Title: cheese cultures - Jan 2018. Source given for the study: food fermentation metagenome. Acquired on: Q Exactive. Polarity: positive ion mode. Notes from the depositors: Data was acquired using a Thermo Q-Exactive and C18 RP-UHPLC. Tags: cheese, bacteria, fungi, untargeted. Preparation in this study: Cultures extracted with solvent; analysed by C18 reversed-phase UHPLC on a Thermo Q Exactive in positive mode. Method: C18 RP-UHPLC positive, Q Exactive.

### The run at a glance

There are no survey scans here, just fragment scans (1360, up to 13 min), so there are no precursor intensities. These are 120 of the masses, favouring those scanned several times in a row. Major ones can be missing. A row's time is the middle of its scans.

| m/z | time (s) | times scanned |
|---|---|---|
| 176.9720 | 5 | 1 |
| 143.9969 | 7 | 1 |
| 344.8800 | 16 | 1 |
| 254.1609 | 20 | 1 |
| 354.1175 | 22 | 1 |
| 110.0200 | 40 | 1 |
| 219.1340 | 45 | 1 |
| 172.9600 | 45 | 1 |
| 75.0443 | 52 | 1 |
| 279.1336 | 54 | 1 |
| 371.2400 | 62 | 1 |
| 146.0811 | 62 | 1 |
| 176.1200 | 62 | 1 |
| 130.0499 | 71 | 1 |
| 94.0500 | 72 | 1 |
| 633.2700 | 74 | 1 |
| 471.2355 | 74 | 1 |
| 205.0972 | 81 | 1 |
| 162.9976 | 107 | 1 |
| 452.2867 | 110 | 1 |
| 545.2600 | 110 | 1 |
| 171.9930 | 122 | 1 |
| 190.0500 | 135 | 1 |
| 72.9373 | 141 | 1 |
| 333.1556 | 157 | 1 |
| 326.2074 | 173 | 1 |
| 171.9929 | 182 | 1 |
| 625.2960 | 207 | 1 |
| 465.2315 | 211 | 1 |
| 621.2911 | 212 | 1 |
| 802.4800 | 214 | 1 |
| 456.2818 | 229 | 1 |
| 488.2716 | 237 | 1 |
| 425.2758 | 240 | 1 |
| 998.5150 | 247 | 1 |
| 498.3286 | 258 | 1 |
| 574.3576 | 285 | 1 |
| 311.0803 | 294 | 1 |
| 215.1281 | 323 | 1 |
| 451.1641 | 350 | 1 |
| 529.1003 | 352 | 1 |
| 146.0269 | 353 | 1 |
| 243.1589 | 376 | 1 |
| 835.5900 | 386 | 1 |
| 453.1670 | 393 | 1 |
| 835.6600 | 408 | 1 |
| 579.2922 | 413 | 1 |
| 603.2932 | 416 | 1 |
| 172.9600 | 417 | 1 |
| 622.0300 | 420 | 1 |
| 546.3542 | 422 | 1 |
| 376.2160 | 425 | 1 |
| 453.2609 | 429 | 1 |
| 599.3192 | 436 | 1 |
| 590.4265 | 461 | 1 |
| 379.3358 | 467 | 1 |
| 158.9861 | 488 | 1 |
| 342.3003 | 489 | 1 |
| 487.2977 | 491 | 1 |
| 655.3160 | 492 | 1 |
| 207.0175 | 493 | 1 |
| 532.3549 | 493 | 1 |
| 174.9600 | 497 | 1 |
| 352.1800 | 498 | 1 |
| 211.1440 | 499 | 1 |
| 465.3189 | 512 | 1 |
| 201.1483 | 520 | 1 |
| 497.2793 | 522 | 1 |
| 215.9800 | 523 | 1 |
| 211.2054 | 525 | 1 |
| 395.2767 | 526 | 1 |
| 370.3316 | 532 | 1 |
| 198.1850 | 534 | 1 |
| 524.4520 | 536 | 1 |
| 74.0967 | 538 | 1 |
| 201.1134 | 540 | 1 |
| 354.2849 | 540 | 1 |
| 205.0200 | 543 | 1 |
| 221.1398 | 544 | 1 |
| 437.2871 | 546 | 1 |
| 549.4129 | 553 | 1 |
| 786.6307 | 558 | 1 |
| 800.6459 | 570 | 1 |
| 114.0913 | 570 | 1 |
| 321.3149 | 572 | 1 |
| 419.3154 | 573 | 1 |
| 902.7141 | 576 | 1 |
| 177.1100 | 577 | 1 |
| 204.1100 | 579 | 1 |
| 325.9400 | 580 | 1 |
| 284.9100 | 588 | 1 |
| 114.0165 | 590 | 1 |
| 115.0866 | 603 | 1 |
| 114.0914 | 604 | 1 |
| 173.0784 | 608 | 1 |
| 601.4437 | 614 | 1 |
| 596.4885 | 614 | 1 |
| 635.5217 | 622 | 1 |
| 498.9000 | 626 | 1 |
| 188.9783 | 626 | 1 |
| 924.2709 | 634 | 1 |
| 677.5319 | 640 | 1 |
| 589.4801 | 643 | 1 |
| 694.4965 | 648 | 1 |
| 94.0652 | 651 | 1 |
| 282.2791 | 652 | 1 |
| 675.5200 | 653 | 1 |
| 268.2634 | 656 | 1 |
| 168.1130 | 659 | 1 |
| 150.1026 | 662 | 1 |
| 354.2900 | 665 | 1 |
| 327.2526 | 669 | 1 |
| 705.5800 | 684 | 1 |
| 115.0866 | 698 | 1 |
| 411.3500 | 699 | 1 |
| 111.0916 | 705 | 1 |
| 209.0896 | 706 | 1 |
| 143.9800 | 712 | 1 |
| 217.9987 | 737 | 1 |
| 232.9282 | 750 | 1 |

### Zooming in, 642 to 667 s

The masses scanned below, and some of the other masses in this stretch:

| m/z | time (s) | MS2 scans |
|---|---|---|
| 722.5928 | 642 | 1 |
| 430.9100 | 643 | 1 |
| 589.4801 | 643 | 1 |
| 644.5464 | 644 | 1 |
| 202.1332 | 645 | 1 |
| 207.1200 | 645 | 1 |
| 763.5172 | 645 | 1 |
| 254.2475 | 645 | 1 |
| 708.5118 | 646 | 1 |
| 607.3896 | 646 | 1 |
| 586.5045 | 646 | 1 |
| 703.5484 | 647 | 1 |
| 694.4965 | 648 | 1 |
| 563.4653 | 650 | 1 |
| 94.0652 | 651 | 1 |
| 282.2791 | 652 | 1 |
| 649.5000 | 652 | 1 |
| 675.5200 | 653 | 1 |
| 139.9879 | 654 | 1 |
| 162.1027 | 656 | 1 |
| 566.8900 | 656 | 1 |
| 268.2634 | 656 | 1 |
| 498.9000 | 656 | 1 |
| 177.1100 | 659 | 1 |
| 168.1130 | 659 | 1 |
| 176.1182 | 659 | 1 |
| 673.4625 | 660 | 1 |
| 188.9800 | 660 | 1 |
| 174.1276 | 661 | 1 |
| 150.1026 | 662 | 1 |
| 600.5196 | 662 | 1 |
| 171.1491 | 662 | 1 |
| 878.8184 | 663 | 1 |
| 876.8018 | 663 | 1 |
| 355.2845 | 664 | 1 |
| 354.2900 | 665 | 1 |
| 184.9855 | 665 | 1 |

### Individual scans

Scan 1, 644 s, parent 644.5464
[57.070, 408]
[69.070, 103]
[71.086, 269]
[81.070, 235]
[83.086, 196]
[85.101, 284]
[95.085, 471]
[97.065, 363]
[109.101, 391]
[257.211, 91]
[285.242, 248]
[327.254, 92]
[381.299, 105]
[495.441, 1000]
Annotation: Composition C37H74NO7+; not identified further. Estimated probability 0.99.
Annotated peaks:
- 57.070: C4H9+
- 69.070: C5H9+
- 71.086: C5H11+
- 81.070: C6H9+
- 83.086: C6H11+
- 85.101: C6H13+
- 95.085: C7H11+
- 97.065: C6H9O+
- 109.101: C8H13+
- 257.211: C15H29O3+
- 285.242: C17H33O3+
- 495.441: C31H59O4+

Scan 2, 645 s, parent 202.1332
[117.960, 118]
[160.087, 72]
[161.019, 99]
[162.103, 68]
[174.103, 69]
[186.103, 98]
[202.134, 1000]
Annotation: Tentative composition C12H16N3+. This scan alone may not settle the call. Estimated probability 0.82.
Annotated peaks:
- 160.087: C9H10N3+ (C3H6 lost)
- 162.103: C9H12N3+ (C3H4 lost)
- 174.103: C10H12N3+ (C2H4 lost)
- 186.103: C11H12N3+ (CH4 lost)
- 202.134: C12H16N3+ precursor

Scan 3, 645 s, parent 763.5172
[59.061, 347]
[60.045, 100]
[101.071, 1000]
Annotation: Small ions: 101.071 C4H9N2O+, 60.045 C2H6NO+, 59.061 C2H7N2+.

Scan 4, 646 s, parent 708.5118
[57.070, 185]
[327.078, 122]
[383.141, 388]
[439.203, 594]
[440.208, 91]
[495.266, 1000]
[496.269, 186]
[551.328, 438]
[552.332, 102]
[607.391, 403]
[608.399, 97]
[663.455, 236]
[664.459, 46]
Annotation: Tentative formulas, best first: C44H71NO4P+ 0.10. Precursor loses C2H7N to 663.455. Small ions: 57.070 C4H9+.

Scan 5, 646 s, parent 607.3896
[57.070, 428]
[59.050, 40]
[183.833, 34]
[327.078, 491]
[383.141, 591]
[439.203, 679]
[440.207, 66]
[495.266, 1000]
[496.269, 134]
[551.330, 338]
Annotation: Likely formula C38H55O4P ([M+H]+, ion C38H56O4P+). Estimated probability 0.97.
Annotated peaks:
- 57.070: C4H9+
- 59.050: C3H7O+
- 327.078: C18H16O4P+
- 383.141: C22H24O4P+
- 439.203: C26H32O4P+
- 495.266: C30H40O4P+
- 551.330: C34H48O4P+ (C4H8 lost)
Candidates for C38H55O4P [M+H]+, with the chance of each:
- 15% CC(C)(C)c1ccc(OP(=O)(Oc2ccc(C(C)(C)C)cc2C(C)(C)C)Oc2ccc(C(C)(C)C)cc2C(C)(C)C)cc1 (in silico)
- 14% (2-tert-butylphenyl) bis(2,4-ditert-butylphenyl) phosphate, CC(C)(C)c1ccc(OP(=O)(Oc2ccccc2C(C)(C)C)Oc2ccc(C(C)(C)C)cc2C(C)(C)C)c(C(C)(C)C)c1
- 71% none of these

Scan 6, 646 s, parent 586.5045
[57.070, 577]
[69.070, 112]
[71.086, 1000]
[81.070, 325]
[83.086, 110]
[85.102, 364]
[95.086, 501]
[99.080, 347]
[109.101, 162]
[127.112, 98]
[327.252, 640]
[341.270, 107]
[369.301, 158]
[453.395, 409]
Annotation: [M+NH4]+ of TG 31:0, C34H64O6 (rule-based lipid annotation). Sum composition; the individual chains are not resolved.
Annotated peaks:
- 57.070: C4H9+
- 69.070: C5H9+
- 71.086: C5H11+
- 81.070: C6H9+
- 83.086: C6H11+
- 85.102: C6H13+
- 95.086: C7H11+
- 99.080: C6H11O+
- 109.101: C8H13+
- 127.112: C8H15O+
- 327.252: C19H35O4+
- 341.270: C20H37O4+
- 369.301: C22H41O4+
- 453.395: C28H53O4+

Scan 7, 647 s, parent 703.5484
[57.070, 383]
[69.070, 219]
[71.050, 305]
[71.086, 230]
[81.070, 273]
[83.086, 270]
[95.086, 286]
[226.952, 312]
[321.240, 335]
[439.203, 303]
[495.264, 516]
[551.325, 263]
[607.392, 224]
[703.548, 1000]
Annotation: Tentative composition C41H76NaO7+. This ion alone may not settle the call. Estimated probability 0.61.
Annotated peaks:
- 57.070: C4H9+
- 69.070: C5H9+
- 71.050: C4H7O+
- 71.086: C5H11+
- 81.070: C6H9+
- 83.086: C6H11+
- 95.086: C7H11+
- 321.240: C18H34NaO3+
- 703.548: C41H76NaO7+ precursor

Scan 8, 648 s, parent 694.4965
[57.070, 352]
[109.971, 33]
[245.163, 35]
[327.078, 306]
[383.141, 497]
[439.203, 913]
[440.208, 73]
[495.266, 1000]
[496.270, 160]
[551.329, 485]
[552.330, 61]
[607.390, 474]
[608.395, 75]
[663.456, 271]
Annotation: Tentative formulas, best first: C43H69NO4P+ 0.12. Precursor loses CH5N to 663.456. Small ions: 57.070 C4H9+.

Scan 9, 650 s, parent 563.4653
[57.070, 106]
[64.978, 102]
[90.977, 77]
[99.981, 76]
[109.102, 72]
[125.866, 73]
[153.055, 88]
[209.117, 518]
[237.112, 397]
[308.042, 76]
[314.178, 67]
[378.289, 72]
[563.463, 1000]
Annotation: Tentative formulas, best first: C35H63O5+ 0.28. Small ions: 153.055 C8H9O3+, 109.102 C8H13+, 57.070 C4H9+.

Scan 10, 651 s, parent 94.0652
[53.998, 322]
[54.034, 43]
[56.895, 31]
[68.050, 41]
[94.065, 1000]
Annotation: Tentative composition C6H8N+.

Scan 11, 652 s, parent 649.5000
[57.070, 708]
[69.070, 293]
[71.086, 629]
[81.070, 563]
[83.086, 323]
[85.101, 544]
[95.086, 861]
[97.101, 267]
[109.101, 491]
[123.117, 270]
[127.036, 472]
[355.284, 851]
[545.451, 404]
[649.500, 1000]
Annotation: Tentative composition C37H70NaO7+.
Annotated peaks:
- 57.070: C4H9+
- 69.070: C5H9+
- 71.086: C5H11+
- 81.070: C6H9+
- 83.086: C6H11+
- 85.101: C6H13+
- 95.086: C7H11+
- 97.101: C7H13+
- 109.101: C8H13+
- 123.117: C9H15+
- 127.036: C4H8NaO3+
- 355.284: C21H39O4+
- 649.500: C37H70NaO7+ precursor

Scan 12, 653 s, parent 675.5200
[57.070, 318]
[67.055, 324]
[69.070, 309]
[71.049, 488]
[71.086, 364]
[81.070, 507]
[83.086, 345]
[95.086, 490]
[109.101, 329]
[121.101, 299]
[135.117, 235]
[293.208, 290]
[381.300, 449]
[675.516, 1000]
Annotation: Tentative composition C39H72NaO7+.
Annotated peaks:
- 57.070: C4H9+
- 67.055: C5H7+
- 69.070: C5H9+
- 71.049: C4H7O+
- 71.086: C5H11+
- 81.070: C6H9+
- 83.086: C6H11+
- 95.086: C7H11+
- 109.101: C8H13+
- 121.101: C9H13+
- 135.117: C10H15+
- 293.208: C16H30NaO3+
- 381.300: C23H41O4+
- 675.516: C39H72NaO7+ precursor

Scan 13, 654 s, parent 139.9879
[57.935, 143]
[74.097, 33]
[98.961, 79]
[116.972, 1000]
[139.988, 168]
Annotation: Likely nickel adduct ion: NiC4H6N2+. Estimated probability 0.60.

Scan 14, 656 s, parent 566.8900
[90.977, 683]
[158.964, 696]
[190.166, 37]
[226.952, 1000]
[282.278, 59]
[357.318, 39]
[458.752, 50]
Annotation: Likely salt cluster ion. Estimated probability 0.80.

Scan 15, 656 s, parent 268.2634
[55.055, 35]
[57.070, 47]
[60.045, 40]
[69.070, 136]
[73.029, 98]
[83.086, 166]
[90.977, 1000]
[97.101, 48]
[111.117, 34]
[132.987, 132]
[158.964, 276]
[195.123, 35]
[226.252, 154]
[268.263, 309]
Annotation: Tentative composition C17H34NO+. The call may need more than this one scan. Some main peaks are unassigned, so the spectrum may be mixed.

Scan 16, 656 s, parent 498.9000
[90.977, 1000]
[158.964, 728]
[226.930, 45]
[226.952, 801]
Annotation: Likely salt cluster ion. Estimated probability 0.96.

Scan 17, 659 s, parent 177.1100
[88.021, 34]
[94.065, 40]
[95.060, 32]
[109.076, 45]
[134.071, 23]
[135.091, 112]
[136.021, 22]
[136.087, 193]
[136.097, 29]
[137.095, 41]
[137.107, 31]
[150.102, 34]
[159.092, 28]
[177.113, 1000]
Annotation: Small ions: 109.076 C6H9N2+, 95.060 C5H7N2+, 94.065 C6H8N+.

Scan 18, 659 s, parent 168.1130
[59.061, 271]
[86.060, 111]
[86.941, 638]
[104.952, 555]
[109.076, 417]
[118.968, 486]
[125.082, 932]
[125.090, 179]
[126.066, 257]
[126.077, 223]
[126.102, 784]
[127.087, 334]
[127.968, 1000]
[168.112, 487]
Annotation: Composition C8H14N3O+; not identified further. This ion alone may not settle the call.

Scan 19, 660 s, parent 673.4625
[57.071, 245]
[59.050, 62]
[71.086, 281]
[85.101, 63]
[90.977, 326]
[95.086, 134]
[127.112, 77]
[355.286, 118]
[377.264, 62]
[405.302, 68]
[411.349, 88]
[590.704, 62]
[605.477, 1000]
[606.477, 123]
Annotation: Small ions: 127.112 C8H15O+, 95.086 C7H11+, 85.101 C6H13+, 71.086 C5H11+, 59.050 C3H7O+.

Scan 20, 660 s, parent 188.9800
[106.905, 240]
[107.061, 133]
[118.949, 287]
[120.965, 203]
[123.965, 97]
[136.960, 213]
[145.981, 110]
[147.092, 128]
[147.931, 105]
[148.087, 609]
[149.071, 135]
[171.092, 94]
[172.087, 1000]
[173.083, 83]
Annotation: Unknown.

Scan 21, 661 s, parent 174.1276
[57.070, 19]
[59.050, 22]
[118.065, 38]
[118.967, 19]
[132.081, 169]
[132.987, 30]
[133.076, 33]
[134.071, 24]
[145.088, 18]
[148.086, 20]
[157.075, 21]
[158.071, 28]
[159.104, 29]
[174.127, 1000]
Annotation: Tentatively 2,2,4-Trimethyl-1,2-dihydroquinoline, CC1=CC(C)(C)Nc2ccccc21 (C12H15N, [M+H]+). Estimated probability 0.61.
Annotated peaks:
- 57.070: C4H9+
- 118.065: C8H8N+ (C4H8 lost)
- 132.081: C9H10N+ (C3H6 lost)
- 145.088: C10H11N+•
- 159.104: C11H13N+•
- 174.127: C12H16N+ precursor
Candidates for C12H15N [M+H]+, with the chance of each:
- 61% 2,2,4-Trimethyl-1,2-dihydroquinoline, CC1=CC(C)(C)Nc2ccccc21
- 39% none of these

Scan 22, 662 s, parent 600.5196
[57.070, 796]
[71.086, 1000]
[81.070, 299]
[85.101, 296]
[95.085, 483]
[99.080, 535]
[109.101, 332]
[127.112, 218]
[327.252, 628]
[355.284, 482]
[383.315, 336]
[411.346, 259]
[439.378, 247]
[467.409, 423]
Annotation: triacylglycerol; TG 32:0; C35H66O6; [M+NH4]+. Only the total of carbons and double bonds is known.
Annotated peaks:
- 57.070: C4H9+
- 71.086: C5H11+
- 81.070: C6H9+
- 85.101: C6H13+
- 95.085: C7H11+
- 99.080: C6H11O+
- 109.101: C8H13+
- 127.112: C8H15O+
- 327.252: C19H35O4+
- 355.284: C21H39O4+
- 383.315: C23H43O4+
- 411.346: C25H47O4+
- 439.378: C27H51O4+
- 467.409: C29H55O4+

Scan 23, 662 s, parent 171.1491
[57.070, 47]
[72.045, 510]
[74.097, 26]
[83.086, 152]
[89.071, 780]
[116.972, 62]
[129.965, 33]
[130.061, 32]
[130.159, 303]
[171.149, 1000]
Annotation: Tentatively 3-Cyclohexyl-1,1-dimethylurea, CN(C)C(=O)NC1CCCCC1 (C9H18N2O, [M+H]+). Estimated probability 0.54.
Annotated peaks:
- 57.070: C4H9+
- 72.045: C3H6NO+ (C6H13N lost)
- 83.086: C6H11+ (C3H8N2O lost)
- 89.071: C3H9N2O+ (C6H10 lost)
- 171.149: C9H19N2O+ precursor
Candidates for C9H18N2O [M+H]+, with the chance of each:
- 54% 3-Cyclohexyl-1,1-dimethylurea, CN(C)C(=O)NC1CCCCC1
- 46% none of these

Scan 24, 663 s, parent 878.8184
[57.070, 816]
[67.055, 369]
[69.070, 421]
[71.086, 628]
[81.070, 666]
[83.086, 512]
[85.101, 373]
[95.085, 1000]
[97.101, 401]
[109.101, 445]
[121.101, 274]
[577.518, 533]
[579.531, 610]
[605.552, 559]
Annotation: [M+NH4]+ of TG 52:1, C55H104O6 (rule-based lipid annotation). Sum composition; the individual chains are not resolved.
Annotated peaks:
- 57.070: C4H9+
- 67.055: C5H7+
- 69.070: C5H9+
- 71.086: C5H11+
- 81.070: C6H9+
- 83.086: C6H11+
- 85.101: C6H13+
- 95.085: C7H11+
- 97.101: C7H13+
- 109.101: C8H13+
- 121.101: C9H13+
- 577.518: C37H69O4+
- 605.552: C39H73O4+

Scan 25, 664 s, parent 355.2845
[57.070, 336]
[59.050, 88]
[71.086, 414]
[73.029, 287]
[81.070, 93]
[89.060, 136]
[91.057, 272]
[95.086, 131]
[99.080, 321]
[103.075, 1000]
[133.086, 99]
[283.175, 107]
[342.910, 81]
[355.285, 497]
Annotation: Tentative composition C21H39O4+. Estimated probability 0.71.
Annotated peaks:
- 57.070: C4H9+
- 59.050: C3H7O+
- 71.086: C5H11+
- 73.029: C3H5O2+
- 81.070: C6H9+
- 95.086: C7H11+
- 99.080: C6H11O+
- 103.075: C5H11O2+
- 355.285: C21H39O4+ precursor

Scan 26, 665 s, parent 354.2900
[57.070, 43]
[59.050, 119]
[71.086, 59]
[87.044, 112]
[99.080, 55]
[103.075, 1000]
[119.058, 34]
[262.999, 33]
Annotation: Small ions: 103.075 C5H11O2+, 87.044 C4H7O2+, 71.086 C5H11+, 59.050 C3H7O+.

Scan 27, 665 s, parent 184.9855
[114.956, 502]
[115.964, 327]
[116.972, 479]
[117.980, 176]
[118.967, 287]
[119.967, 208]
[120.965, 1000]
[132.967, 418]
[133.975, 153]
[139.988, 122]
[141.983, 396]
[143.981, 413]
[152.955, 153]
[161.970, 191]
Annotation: Likely inorganic or metal-containing ion. Estimated probability 0.80.

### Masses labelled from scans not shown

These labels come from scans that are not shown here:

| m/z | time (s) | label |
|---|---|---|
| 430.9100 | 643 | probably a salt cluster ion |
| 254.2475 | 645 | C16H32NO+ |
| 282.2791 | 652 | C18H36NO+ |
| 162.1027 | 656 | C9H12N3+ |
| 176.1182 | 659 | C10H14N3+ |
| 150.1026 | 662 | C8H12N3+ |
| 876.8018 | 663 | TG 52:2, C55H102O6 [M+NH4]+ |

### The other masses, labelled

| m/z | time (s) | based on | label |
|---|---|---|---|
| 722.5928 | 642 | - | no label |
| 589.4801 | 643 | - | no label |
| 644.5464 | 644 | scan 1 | C37H74NO7+ |
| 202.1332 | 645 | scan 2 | tentatively C12H16N3+ |
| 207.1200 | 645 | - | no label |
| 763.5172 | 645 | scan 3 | no label |
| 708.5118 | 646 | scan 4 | no label |
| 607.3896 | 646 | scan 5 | probably C38H55O4P [M+H]+ |
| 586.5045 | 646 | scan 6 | TG 31:0, C34H64O6 [M+NH4]+ |
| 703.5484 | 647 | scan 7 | tentatively C41H76NaO7+ |
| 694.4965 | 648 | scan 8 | no label |
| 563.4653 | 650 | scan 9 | no label |
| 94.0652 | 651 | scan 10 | tentatively C6H8N+ |
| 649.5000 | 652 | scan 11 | tentatively C37H70NaO7+ |
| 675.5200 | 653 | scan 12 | tentatively C39H72NaO7+ |
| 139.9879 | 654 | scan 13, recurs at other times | probably a nickel adduct ion (perhaps background, or a peak's tail) |
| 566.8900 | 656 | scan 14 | probably a salt cluster ion |
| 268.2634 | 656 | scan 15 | tentatively C17H34NO+ (the spectrum may be mixed) |
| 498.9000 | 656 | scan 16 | probably a salt cluster ion |
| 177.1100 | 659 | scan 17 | no label |
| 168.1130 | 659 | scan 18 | probably C8H14N3O+ |
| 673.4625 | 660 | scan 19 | no label |
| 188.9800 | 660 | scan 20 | no label |
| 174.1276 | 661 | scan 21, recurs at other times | tentatively 2,2,4-Trimethyl-1,2-dihydroquinoline, C12H15N [M+H]+, usually a lab contaminant (perhaps background, or a peak's tail) |
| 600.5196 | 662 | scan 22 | TG 32:0, C35H66O6 [M+NH4]+ |
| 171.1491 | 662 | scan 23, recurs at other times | tentatively 3-Cyclohexyl-1,1-dimethylurea, C9H18N2O [M+H]+ (perhaps background, or a peak's tail) |
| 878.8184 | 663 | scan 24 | TG 52:1, C55H104O6 [M+NH4]+ |
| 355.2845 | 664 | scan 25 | tentatively C21H39O4+ |
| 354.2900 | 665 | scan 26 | no label |
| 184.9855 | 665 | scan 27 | probably an inorganic or metal-containing ion |